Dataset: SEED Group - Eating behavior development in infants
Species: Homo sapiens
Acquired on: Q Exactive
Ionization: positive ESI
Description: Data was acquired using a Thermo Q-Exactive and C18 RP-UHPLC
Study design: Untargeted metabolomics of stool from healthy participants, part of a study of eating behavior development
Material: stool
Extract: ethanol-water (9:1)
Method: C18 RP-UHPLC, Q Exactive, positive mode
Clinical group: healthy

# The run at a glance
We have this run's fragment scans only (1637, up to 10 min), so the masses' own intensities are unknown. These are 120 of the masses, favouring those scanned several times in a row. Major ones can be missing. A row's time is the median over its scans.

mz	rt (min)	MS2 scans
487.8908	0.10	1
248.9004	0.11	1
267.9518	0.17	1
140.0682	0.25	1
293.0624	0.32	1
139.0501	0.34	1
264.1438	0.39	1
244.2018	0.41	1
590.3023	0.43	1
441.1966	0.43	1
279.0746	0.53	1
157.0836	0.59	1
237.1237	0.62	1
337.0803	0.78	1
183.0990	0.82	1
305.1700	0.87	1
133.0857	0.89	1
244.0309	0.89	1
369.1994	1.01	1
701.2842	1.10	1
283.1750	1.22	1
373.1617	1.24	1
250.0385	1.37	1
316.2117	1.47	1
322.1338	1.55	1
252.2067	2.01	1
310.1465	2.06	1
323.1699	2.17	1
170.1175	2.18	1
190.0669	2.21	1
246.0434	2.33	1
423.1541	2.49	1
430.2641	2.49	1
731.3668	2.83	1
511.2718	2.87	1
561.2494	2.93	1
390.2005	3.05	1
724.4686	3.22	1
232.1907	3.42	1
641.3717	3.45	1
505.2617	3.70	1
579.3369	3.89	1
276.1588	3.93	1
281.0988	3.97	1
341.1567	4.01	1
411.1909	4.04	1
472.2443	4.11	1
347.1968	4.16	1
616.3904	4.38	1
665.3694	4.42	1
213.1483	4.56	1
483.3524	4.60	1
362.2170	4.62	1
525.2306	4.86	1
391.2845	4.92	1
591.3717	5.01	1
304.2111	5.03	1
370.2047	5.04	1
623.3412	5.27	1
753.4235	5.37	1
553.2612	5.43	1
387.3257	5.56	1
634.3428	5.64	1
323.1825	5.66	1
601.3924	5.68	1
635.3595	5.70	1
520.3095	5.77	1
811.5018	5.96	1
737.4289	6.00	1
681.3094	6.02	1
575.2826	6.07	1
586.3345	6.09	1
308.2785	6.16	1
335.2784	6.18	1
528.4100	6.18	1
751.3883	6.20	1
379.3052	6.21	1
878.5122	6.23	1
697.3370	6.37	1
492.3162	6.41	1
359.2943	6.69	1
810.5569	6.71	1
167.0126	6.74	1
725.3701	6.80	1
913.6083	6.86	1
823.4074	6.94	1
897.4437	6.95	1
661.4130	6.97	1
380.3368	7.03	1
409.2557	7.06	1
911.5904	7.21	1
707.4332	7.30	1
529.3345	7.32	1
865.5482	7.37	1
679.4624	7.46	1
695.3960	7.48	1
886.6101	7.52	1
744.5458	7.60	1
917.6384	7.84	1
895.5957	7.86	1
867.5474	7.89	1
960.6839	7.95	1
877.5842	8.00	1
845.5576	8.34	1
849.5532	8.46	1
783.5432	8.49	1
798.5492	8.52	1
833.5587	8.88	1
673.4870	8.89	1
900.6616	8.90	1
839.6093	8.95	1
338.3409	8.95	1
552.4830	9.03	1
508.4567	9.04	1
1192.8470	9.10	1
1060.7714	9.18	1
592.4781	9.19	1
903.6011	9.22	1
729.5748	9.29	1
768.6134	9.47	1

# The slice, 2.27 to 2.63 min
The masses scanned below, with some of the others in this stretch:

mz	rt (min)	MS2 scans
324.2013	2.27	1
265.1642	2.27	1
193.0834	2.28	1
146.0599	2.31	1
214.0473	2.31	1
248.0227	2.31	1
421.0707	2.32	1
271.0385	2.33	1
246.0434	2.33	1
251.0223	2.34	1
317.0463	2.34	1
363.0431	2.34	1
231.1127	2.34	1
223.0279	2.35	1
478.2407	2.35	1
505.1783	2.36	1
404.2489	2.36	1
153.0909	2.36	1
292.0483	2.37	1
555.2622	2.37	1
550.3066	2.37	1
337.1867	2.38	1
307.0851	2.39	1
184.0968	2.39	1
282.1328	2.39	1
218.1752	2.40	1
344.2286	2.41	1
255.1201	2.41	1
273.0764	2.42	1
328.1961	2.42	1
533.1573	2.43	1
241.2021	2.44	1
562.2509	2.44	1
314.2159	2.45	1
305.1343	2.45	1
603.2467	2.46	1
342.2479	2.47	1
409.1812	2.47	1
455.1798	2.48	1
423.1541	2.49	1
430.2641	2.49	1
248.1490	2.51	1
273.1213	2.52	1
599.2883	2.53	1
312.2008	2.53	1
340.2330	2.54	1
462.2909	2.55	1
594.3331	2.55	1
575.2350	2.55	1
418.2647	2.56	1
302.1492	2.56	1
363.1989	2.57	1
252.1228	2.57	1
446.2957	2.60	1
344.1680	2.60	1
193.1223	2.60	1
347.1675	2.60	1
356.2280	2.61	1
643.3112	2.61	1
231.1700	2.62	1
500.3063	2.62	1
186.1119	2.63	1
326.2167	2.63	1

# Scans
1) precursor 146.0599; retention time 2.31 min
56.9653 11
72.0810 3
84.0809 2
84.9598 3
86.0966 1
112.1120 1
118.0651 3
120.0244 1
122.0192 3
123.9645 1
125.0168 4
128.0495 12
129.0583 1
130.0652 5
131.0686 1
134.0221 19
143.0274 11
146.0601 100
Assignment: Ion formula C9H8NO+; adduct and structure open. May be an in-source fragment.

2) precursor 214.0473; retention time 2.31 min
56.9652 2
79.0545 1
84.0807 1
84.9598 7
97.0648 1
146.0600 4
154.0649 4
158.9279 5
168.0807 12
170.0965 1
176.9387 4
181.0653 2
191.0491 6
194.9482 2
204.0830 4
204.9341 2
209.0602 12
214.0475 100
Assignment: Ion formula probably C10H9NNaO3+. This ion alone may not settle the call.

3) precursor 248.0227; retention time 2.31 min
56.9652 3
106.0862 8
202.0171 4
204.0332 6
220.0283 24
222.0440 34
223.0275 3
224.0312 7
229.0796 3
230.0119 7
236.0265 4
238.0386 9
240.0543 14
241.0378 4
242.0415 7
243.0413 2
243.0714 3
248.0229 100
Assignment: Probably not a sample metabolite as such: calcium adduct ion, CaC10H10NO4+. Estimated probability 0.82.

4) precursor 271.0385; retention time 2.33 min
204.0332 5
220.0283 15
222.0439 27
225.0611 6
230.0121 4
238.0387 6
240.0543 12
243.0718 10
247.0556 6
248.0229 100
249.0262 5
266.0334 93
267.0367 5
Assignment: Reads as metal adduct ion. Estimated probability 0.66.

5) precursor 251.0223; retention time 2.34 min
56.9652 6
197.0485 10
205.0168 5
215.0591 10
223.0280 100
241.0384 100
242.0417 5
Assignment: Reads as metal adduct ion. Estimated probability 0.62.

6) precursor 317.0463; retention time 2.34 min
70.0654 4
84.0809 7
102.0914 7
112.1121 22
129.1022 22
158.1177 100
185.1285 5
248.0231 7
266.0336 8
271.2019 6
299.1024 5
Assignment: Low-mass fragments fit 112.1121 C7H14N+, 102.0914 C5H12NO+, 84.0809 C5H10N+.

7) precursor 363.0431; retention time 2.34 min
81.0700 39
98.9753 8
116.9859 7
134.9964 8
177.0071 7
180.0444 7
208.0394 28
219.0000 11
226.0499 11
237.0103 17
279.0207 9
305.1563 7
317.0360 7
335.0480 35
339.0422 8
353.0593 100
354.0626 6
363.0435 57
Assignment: Losses from the precursor: CO to 335.0480. Low-mass fragments fit 81.0700 C6H9+.

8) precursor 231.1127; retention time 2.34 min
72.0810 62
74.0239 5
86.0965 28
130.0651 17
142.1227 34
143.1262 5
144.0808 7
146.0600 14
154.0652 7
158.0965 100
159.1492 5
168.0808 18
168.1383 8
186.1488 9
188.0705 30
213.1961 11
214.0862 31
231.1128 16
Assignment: Likely Tetrahydroharman-3-carboxylic acid, CC1NC(C(=O)O)Cc2c1[nH]c1ccccc21 (C13H14N2O2, [M+H]+). Estimated probability 0.90. Likely class: Harmala alkaloids.
Chance of each structure for C13H14N2O2 [M+H]+:
  Tetrahydroharman-3-carboxylic acid, CC1NC(C(=O)O)Cc2c1[nH]c1ccccc21, p=0.90
  other, p=0.10
Assigned peaks:
  72.0810 = C4H10N+
  74.0239 = C2H4NO2+
  130.0651 = C9H8N+ indolylmethyl (quinolinium)
  144.0808 = C10H10N+ loss of C3H5NO2
  146.0600 = C9H8NO+ loss of C4H7NO
  154.0652 = C11H8N+ loss of C2H7NO2
  158.0965 = C11H12N+ loss of C2H3NO2
  168.0808 = C12H10N+ loss of CH5NO2
  188.0705 = C11H10NO2+ loss of C2H5N
  214.0862 = C13H12NO2+ loss of NH3
  231.1128 = C13H15N2O2+ (precursor)

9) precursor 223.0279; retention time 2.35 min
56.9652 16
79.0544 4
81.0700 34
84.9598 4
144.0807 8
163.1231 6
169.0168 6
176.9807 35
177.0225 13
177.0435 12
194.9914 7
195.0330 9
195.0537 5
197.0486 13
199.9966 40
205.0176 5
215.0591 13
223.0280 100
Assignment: Losses from the precursor: H2O to 205.0176, CO to 195.0330, CH2O2 to 177.0225. Low-mass fragments fit 81.0700 C6H9+, 79.0544 C6H7+.

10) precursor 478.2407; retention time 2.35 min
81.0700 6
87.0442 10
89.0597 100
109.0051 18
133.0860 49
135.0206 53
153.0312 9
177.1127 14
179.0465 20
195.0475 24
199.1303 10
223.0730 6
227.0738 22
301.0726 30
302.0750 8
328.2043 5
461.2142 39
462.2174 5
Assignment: Ion formula probably C18H41NO11P+. This ion alone may not settle the call. Estimated probability 0.54.
Assigned peaks:
  81.0700 = C6H9+
  87.0442 = C4H7O2+
  89.0597 = C4H9O2+
  109.0051 = C2H6O3P+
  135.0206 = C4H8O3P+
  153.0312 = C4H10O4P+
  177.1127 = C8H17O4+
  179.0465 = C6H12O4P+
  223.0730 = C8H16O5P+
  328.2043 = C17H31NO3P+
  461.2142 = C18H38O11P+ loss of NH3

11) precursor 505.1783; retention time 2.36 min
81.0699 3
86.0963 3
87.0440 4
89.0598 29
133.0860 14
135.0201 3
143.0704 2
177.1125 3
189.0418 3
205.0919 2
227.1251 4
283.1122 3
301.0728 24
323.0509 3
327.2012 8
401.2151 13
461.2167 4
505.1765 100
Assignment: Low-mass fragments fit 143.0704 C7H11O3+, 89.0598 C4H9O2+, 87.0440 C4H7O2+, 86.0963 C5H12N+, 81.0699 C6H9+. Possible markers: 89.0598 (polyethylene glycol unit).

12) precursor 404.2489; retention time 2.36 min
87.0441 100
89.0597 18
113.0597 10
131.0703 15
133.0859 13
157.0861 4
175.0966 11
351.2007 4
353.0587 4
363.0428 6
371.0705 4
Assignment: Ion formula probably C16H38NO10+. This ion alone may not settle the call. Estimated probability 0.85.
Assigned peaks:
  87.0441 = C4H7O2+
  89.0597 = C4H9O2+
  113.0597 = C6H9O2+
  131.0703 = C6H11O3+
  157.0861 = C8H13O3+
  175.0966 = C8H15O4+
  351.2007 = C16H31O8+ loss of 2 H2O + NH3

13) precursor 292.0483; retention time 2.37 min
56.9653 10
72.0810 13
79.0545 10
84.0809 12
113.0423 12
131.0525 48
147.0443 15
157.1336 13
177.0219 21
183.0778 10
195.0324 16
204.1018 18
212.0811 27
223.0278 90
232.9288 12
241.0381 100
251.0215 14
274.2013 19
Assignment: Formula candidates: C10H14NO7S+, score 0.66. The first would be C10H13NO7S as [M+H]+. Under C10H14NO7S+: assigned product ions: 251.0215 C8H11O7S+, 223.0278 C7H11O6S+, 195.0324 C6H11O5S+, 177.0219 C6H9O4S+, 147.0443 C9H7O2+, 131.0525 C6H11OS+, 113.0423 C6H9S+, 84.0809 C5H10N+, 79.0545 C6H7+, 72.0810 C4H10N+.

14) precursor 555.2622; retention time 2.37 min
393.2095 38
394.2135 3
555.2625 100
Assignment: C22H44NaO14+; most likely C22H44O14 as [M+Na]+. No structure assigned. Estimated probability 0.78.
Chance of each structure for C22H44O14 [M+Na]+:
  OCCOCCOCCOCCOCCOCCOCCOCCOC1OC(CO)C(O)C(O)C1O (in silico), p=0.18
  other, p=0.82
Assigned peaks:
  393.2095 = C16H34NaO9+
  555.2625 = C22H44NaO14+ (precursor)

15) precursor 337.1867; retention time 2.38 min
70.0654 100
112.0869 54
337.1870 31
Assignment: Formula candidates: C16H25N4O4+, score 0.66. The first would be C16H24N4O4 as [M+H]+. Under C16H25N4O4+: peaks explained: 112.0869 C5H10N3+, 70.0654 C4H8N+.

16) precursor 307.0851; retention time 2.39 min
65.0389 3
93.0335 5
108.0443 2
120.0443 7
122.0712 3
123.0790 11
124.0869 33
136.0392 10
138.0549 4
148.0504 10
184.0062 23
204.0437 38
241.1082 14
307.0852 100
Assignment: Likely Cc1cc(C)nc(NS(=O)(=O)c2ccc(NC=O)cc2)n1 (C13H14N4O3S, [M+H]+). Estimated probability 0.73. Likely class: Benzene and substituted derivatives.
Chance of each structure for C13H14N4O3S [M+H]+:
  Cc1cc(C)nc(NS(=O)(=O)c2ccc(NC=O)cc2)n1, p=0.73
  other, p=0.27
Assigned peaks:
  65.0389 = C5H5+
  93.0335 = C6H5O+
  108.0443 = C6H6NO+
  120.0443 = C7H6NO+ from *c1ccc(NC=O)cc1
  122.0712 = C6H8N3+ from *Nc1nc(C)cc(C)n1
  123.0790 = C6H9N3+•
  124.0869 = C6H10N3+ from *Nc1nc(C)cc(C)n1
  136.0392 = C7H6NO2+
  138.0549 = C7H8NO2+
  148.0504 = C7H6N3O+
  184.0062 = C7H6NO3S+ from *S(=O)(=O)c1ccc(NC=O)cc1
  204.0437 = C6H10N3O3S+
  241.1082 = C13H13N4O+ loss of H2O2S
  307.0852 = C13H15N4O3S+ (precursor)

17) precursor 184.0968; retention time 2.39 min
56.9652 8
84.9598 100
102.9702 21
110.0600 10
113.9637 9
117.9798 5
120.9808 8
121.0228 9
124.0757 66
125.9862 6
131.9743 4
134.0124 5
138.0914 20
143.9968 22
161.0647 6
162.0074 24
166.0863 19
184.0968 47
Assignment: Ion formula C9H14NO3+; adduct and structure open. This scan alone may not settle the call. Much of the strong signal is not assigned to this ion.

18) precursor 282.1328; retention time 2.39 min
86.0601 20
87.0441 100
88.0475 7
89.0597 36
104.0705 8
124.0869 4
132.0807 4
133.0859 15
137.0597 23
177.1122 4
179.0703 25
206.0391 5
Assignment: C14H20NO5+; most likely C14H19NO5 as [M+H]+. No structure assigned. Estimated probability 0.73.
Assigned peaks:
  86.0601 = C4H8NO+
  87.0441 = C4H7O2+
  89.0597 = C4H9O2+
  104.0705 = C4H10NO2+
  132.0807 = C9H10N+
  137.0597 = C8H9O2+
  177.1122 = C8H17O4+
  179.0703 = C10H11O3+

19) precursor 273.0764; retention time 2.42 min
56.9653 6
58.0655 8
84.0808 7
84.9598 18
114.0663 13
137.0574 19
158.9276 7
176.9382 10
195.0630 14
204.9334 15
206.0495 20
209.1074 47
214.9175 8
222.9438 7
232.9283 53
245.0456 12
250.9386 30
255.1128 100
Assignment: Losses from the precursor: C2H4 to 245.0456. Low-mass fragments fit 114.0663 C4H8N3O+, 84.0808 C5H10N+, 58.0655 C3H8N+.

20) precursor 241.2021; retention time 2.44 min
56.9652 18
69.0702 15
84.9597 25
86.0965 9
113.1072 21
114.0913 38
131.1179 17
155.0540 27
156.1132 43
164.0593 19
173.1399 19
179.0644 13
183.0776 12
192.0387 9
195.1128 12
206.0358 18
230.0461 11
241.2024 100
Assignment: Ion formula C12H25N4O+; adduct and structure open. This scan alone may not settle the call.

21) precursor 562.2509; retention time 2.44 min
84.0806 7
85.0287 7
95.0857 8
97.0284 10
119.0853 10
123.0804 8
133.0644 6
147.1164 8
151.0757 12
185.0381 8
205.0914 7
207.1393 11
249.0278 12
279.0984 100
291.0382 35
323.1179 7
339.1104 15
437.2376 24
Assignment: Low-mass fragments fit 151.0757 C9H11O2+, 147.1164 C11H15+, 123.0804 C8H11O+, 119.0853 C9H11+, 97.0284 C5H5O2+, 95.0857 C7H11+, 85.0287 C4H5O2+, 84.0806 C5H10N+.

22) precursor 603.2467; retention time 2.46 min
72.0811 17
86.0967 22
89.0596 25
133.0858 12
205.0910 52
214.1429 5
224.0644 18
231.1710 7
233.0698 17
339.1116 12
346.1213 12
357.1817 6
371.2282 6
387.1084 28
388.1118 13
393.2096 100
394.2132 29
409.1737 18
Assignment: Low-mass fragments fit 89.0596 C4H9O2+, 86.0967 C5H12N+, 72.0811 C4H10N+. Possible markers: 89.0596 (polyethylene glycol unit), 86.0967 (leucine or isoleucine immonium).

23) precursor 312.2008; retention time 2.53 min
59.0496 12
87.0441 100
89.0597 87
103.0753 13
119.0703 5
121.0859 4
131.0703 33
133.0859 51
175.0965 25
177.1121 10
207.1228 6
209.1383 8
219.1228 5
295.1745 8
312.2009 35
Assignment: C13H30NO7+; most likely C13H26O7 as [M+NH4]+. No structure assigned. Estimated probability 0.80.
Chance of each structure for C13H26O7 [M+NH4]+:
  COCCOCCOCCOCCOCCC(=O)OC, p=0.29
  OCCOCCOCCOCCOCCOCC1CO1, p=0.04
  COCCOCCOCCOCCOCCOCC=O, p=0.04
  other, p=0.63
Assigned peaks:
  59.0496 = C3H7O+
  87.0441 = C4H7O2+
  89.0597 = C4H9O2+
  103.0753 = C5H11O2+
  119.0703 = C5H11O3+
  121.0859 = C5H13O3+
  131.0703 = C6H11O3+
  177.1121 = C8H17O4+
  207.1228 = C9H19O5+
  209.1383 = C9H21O5+
  219.1228 = C10H19O5+
  295.1745 = C13H27O7+ loss of NH3
  312.2009 = C13H30NO7+ (precursor)

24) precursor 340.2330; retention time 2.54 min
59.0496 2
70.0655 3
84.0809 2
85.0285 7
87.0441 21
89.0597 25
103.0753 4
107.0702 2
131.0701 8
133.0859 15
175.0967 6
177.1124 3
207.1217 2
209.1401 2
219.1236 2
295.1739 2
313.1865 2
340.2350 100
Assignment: Ion formula probably C15H34NO7+. This ion alone may not settle the call. Estimated probability 0.70.
Assigned peaks:
  59.0496 = C3H7O+
  70.0655 = C4H8N+
  84.0809 = C5H10N+
  85.0285 = C4H5O2+
  87.0441 = C4H7O2+
  89.0597 = C4H9O2+
  103.0753 = C5H11O2+
  107.0702 = C4H11O3+
  131.0701 = C6H11O3+
  175.0967 = C8H15O4+
  177.1124 = C8H17O4+
  295.1739 = C13H27O7+ loss of C2H7N
  340.2350 = C15H34NO7+ (precursor)

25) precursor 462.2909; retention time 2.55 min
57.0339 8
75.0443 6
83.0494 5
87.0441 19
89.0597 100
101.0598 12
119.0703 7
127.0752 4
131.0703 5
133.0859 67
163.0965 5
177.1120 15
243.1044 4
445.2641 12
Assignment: C19H44NO11+; most likely C19H40O11 as [M+NH4]+. No structure assigned. Estimated probability 0.98.
Chance of each structure for C19H40O11 [M+NH4]+:
  OCCOCCOCCOCCOCCOCCOCCOCCOCC(O)CO (in silico), p=0.08
  OCCOCCOCCOCCOCCOCCOCCOCCOCCOCO, p=0.03
  other, p=0.89
Assigned peaks:
  57.0339 = C3H5O+
  75.0443 = C3H7O2+
  83.0494 = C5H7O+
  87.0441 = C4H7O2+
  89.0597 = C4H9O2+
  101.0598 = C5H9O2+
  119.0703 = C5H11O3+
  127.0752 = C7H11O2+
  131.0703 = C6H11O3+
  163.0965 = C7H15O4+
  177.1120 = C8H17O4+
  445.2641 = C19H41O11+ loss of NH3

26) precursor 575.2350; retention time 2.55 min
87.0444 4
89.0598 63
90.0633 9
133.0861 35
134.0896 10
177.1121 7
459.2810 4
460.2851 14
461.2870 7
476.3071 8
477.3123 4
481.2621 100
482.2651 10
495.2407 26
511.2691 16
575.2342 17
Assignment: Ion formula probably C25H36N4NaO10+. This ion alone may not settle the call.

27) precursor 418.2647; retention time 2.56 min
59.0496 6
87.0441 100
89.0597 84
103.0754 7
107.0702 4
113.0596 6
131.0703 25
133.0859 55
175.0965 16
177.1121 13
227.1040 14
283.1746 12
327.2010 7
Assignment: C17H40NO10+; most likely C17H36O10 as [M+NH4]+. No structure assigned. Estimated probability 0.81.
Assigned peaks:
  59.0496 = C3H7O+
  87.0441 = C4H7O2+
  89.0597 = C4H9O2+
  103.0754 = C5H11O2+
  107.0702 = C4H11O3+
  113.0596 = C6H9O2+
  131.0703 = C6H11O3+
  175.0965 = C8H15O4+
  177.1121 = C8H17O4+
  283.1746 = C12H27O7+
  327.2010 = C14H31O8+ loss of C3H9NO2

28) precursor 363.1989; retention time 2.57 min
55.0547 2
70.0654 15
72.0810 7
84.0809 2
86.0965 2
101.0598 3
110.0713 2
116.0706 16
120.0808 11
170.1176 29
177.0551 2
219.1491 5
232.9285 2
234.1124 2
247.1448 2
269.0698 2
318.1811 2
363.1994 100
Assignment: Low-mass fragments fit 170.1176 C9H16NO2+, 120.0808 C8H10N+, 116.0706 C5H10NO2+, 110.0713 C5H8N3+, 101.0598 C5H9O2+, 86.0965 C5H12N+, 84.0809 C5H10N+, 72.0810 C4H10N+, 70.0654 C4H8N+, 55.0547 C4H7+. Possible markers: 120.0808 (phenylalanine immonium), 70.0654 (proline immonium). Formula candidates: C13H27N6O6+, score 0.15.

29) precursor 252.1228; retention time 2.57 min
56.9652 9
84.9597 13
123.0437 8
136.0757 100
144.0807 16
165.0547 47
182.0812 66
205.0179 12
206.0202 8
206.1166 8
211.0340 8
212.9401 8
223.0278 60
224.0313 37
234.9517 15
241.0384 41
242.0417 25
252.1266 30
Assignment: Tentatively Tyr-C4:0, CCCC(=O)NC(Cc1ccc(O)cc1)C(=O)O (C13H17NO4, [M+H]+). Estimated probability 0.52. Likely class: Carboxylic acids and derivatives.
Chance of each structure for C13H17NO4 [M+H]+:
  Tyr-C4:0, CCCC(=O)NC(Cc1ccc(O)cc1)C(=O)O, p=0.52
  CC(C)C(=O)NC(Cc1ccc(O)cc1)C(=O)O, p=0.14
  other, p=0.34
Assigned peaks:
  123.0437 = C7H7O2+
  136.0757 = C8H10NO+
  144.0807 = C10H10N+
  165.0547 = C9H9O3+ loss of C4H9NO
  182.0812 = C9H12NO3+ loss of C4H6O
  206.1166 = C12H16NO2+ loss of CH2O2

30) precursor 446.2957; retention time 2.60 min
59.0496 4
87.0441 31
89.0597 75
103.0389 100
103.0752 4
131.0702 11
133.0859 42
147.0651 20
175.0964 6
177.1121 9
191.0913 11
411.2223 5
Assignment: C19H44NO10+; most likely C19H40O10 as [M+NH4]+. No structure assigned. Estimated probability 0.80. Likely class: Organooxygen compounds.
Assigned peaks:
  59.0496 = C3H7O+
  87.0441 = C4H7O2+
  89.0597 = C4H9O2+
  103.0389 = C4H7O3+
  103.0752 = C5H11O2+
  131.0702 = C6H11O3+
  147.0651 = C6H11O4+
  175.0964 = C8H15O4+
  177.1121 = C8H17O4+
  191.0913 = C8H15O5+

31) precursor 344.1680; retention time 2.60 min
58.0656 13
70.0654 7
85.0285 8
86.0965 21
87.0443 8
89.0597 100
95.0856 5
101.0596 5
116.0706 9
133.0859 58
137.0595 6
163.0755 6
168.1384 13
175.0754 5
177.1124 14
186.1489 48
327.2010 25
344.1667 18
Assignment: Low-mass fragments fit 168.1384 C10H18NO+, 116.0706 C5H10NO2+, 101.0596 C5H9O2+, 89.0597 C4H9O2+, 87.0443 C4H7O2+, 86.0965 C5H12N+, 85.0285 C4H5O2+, 70.0654 C4H8N+, 58.0656 C3H8N+. Possible markers: 89.0597 (polyethylene glycol unit), 86.0965 (leucine or isoleucine immonium). Formula candidates: C14H27NNaO7+, score 0.11.

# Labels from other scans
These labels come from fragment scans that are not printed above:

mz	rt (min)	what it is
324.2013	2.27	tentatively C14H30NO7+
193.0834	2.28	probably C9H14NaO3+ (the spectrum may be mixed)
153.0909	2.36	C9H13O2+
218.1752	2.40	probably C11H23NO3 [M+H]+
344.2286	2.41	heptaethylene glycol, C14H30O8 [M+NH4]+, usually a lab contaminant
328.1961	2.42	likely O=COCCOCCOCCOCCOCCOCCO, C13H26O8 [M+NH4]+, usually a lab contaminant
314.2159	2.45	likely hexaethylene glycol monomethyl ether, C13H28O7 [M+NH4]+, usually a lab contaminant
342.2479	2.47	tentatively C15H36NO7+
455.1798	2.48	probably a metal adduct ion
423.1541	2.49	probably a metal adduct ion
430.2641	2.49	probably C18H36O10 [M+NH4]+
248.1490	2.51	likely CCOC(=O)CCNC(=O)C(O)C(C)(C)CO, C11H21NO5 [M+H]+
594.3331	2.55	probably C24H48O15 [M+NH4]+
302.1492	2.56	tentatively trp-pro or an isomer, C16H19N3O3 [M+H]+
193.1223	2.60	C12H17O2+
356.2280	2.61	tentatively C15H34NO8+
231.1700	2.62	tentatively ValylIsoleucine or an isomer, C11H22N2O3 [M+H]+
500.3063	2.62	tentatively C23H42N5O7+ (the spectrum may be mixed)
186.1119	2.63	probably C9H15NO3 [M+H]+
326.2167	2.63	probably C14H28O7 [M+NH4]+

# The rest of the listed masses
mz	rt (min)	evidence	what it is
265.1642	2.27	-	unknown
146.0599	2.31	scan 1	probably C9H8NO+
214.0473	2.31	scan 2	tentatively C10H9NNaO3+
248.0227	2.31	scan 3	probably a calcium adduct ion
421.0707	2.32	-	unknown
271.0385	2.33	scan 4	probably a metal adduct ion
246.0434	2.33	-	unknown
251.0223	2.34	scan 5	probably a metal adduct ion
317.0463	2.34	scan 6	unknown
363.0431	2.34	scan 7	unknown
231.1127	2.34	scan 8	likely Tetrahydroharman-3-carboxylic acid, C13H14N2O2 [M+H]+
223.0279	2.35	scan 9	unknown
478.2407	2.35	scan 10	tentatively C18H41NO11P+
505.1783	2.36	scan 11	unknown
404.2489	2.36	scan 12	tentatively C16H38NO10+
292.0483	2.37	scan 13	unknown
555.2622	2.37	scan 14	probably C22H44O14 [M+Na]+
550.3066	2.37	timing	probably [M+NH4]+ of the molecule that gives 555.2622 (C22H44O14)
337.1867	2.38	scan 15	unknown
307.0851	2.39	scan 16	likely Cc1cc(C)nc(NS(=O)(=O)c2ccc(NC=O)cc2)n1, C13H14N4O3S [M+H]+
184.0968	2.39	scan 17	probably C9H14NO3+ (the spectrum may be mixed)
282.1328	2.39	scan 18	probably C14H19NO5 [M+H]+
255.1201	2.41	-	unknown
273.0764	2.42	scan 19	unknown
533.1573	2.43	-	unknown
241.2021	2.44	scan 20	probably C12H25N4O+
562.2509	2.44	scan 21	unknown
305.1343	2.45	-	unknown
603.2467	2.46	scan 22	unknown
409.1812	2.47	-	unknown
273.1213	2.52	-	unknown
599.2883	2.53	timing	probably [M+Na]+ of the molecule that gives 594.3331 (C24H48O15)
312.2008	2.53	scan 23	probably C13H26O7 [M+NH4]+
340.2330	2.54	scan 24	tentatively C15H34NO7+
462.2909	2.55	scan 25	probably C19H40O11 [M+NH4]+
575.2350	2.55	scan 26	tentatively C25H36N4NaO10+
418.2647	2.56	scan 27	probably C17H36O10 [M+NH4]+
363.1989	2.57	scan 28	unknown
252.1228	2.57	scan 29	tentatively Tyr-C4:0, C13H17NO4 [M+H]+
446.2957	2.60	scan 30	probably C19H40O10 [M+NH4]+
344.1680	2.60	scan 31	unknown
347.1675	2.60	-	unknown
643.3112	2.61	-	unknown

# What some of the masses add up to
- At 2.37 min, 2 masses probably come from one molecule, C22H44O14: 555.2622 [M+Na]+ and 550.3066 [M+NH4]+.
- At 2.55 min, 2 masses probably come from one molecule, C24H48O15: 594.3331 [M+NH4]+ and 599.2883 [M+Na]+.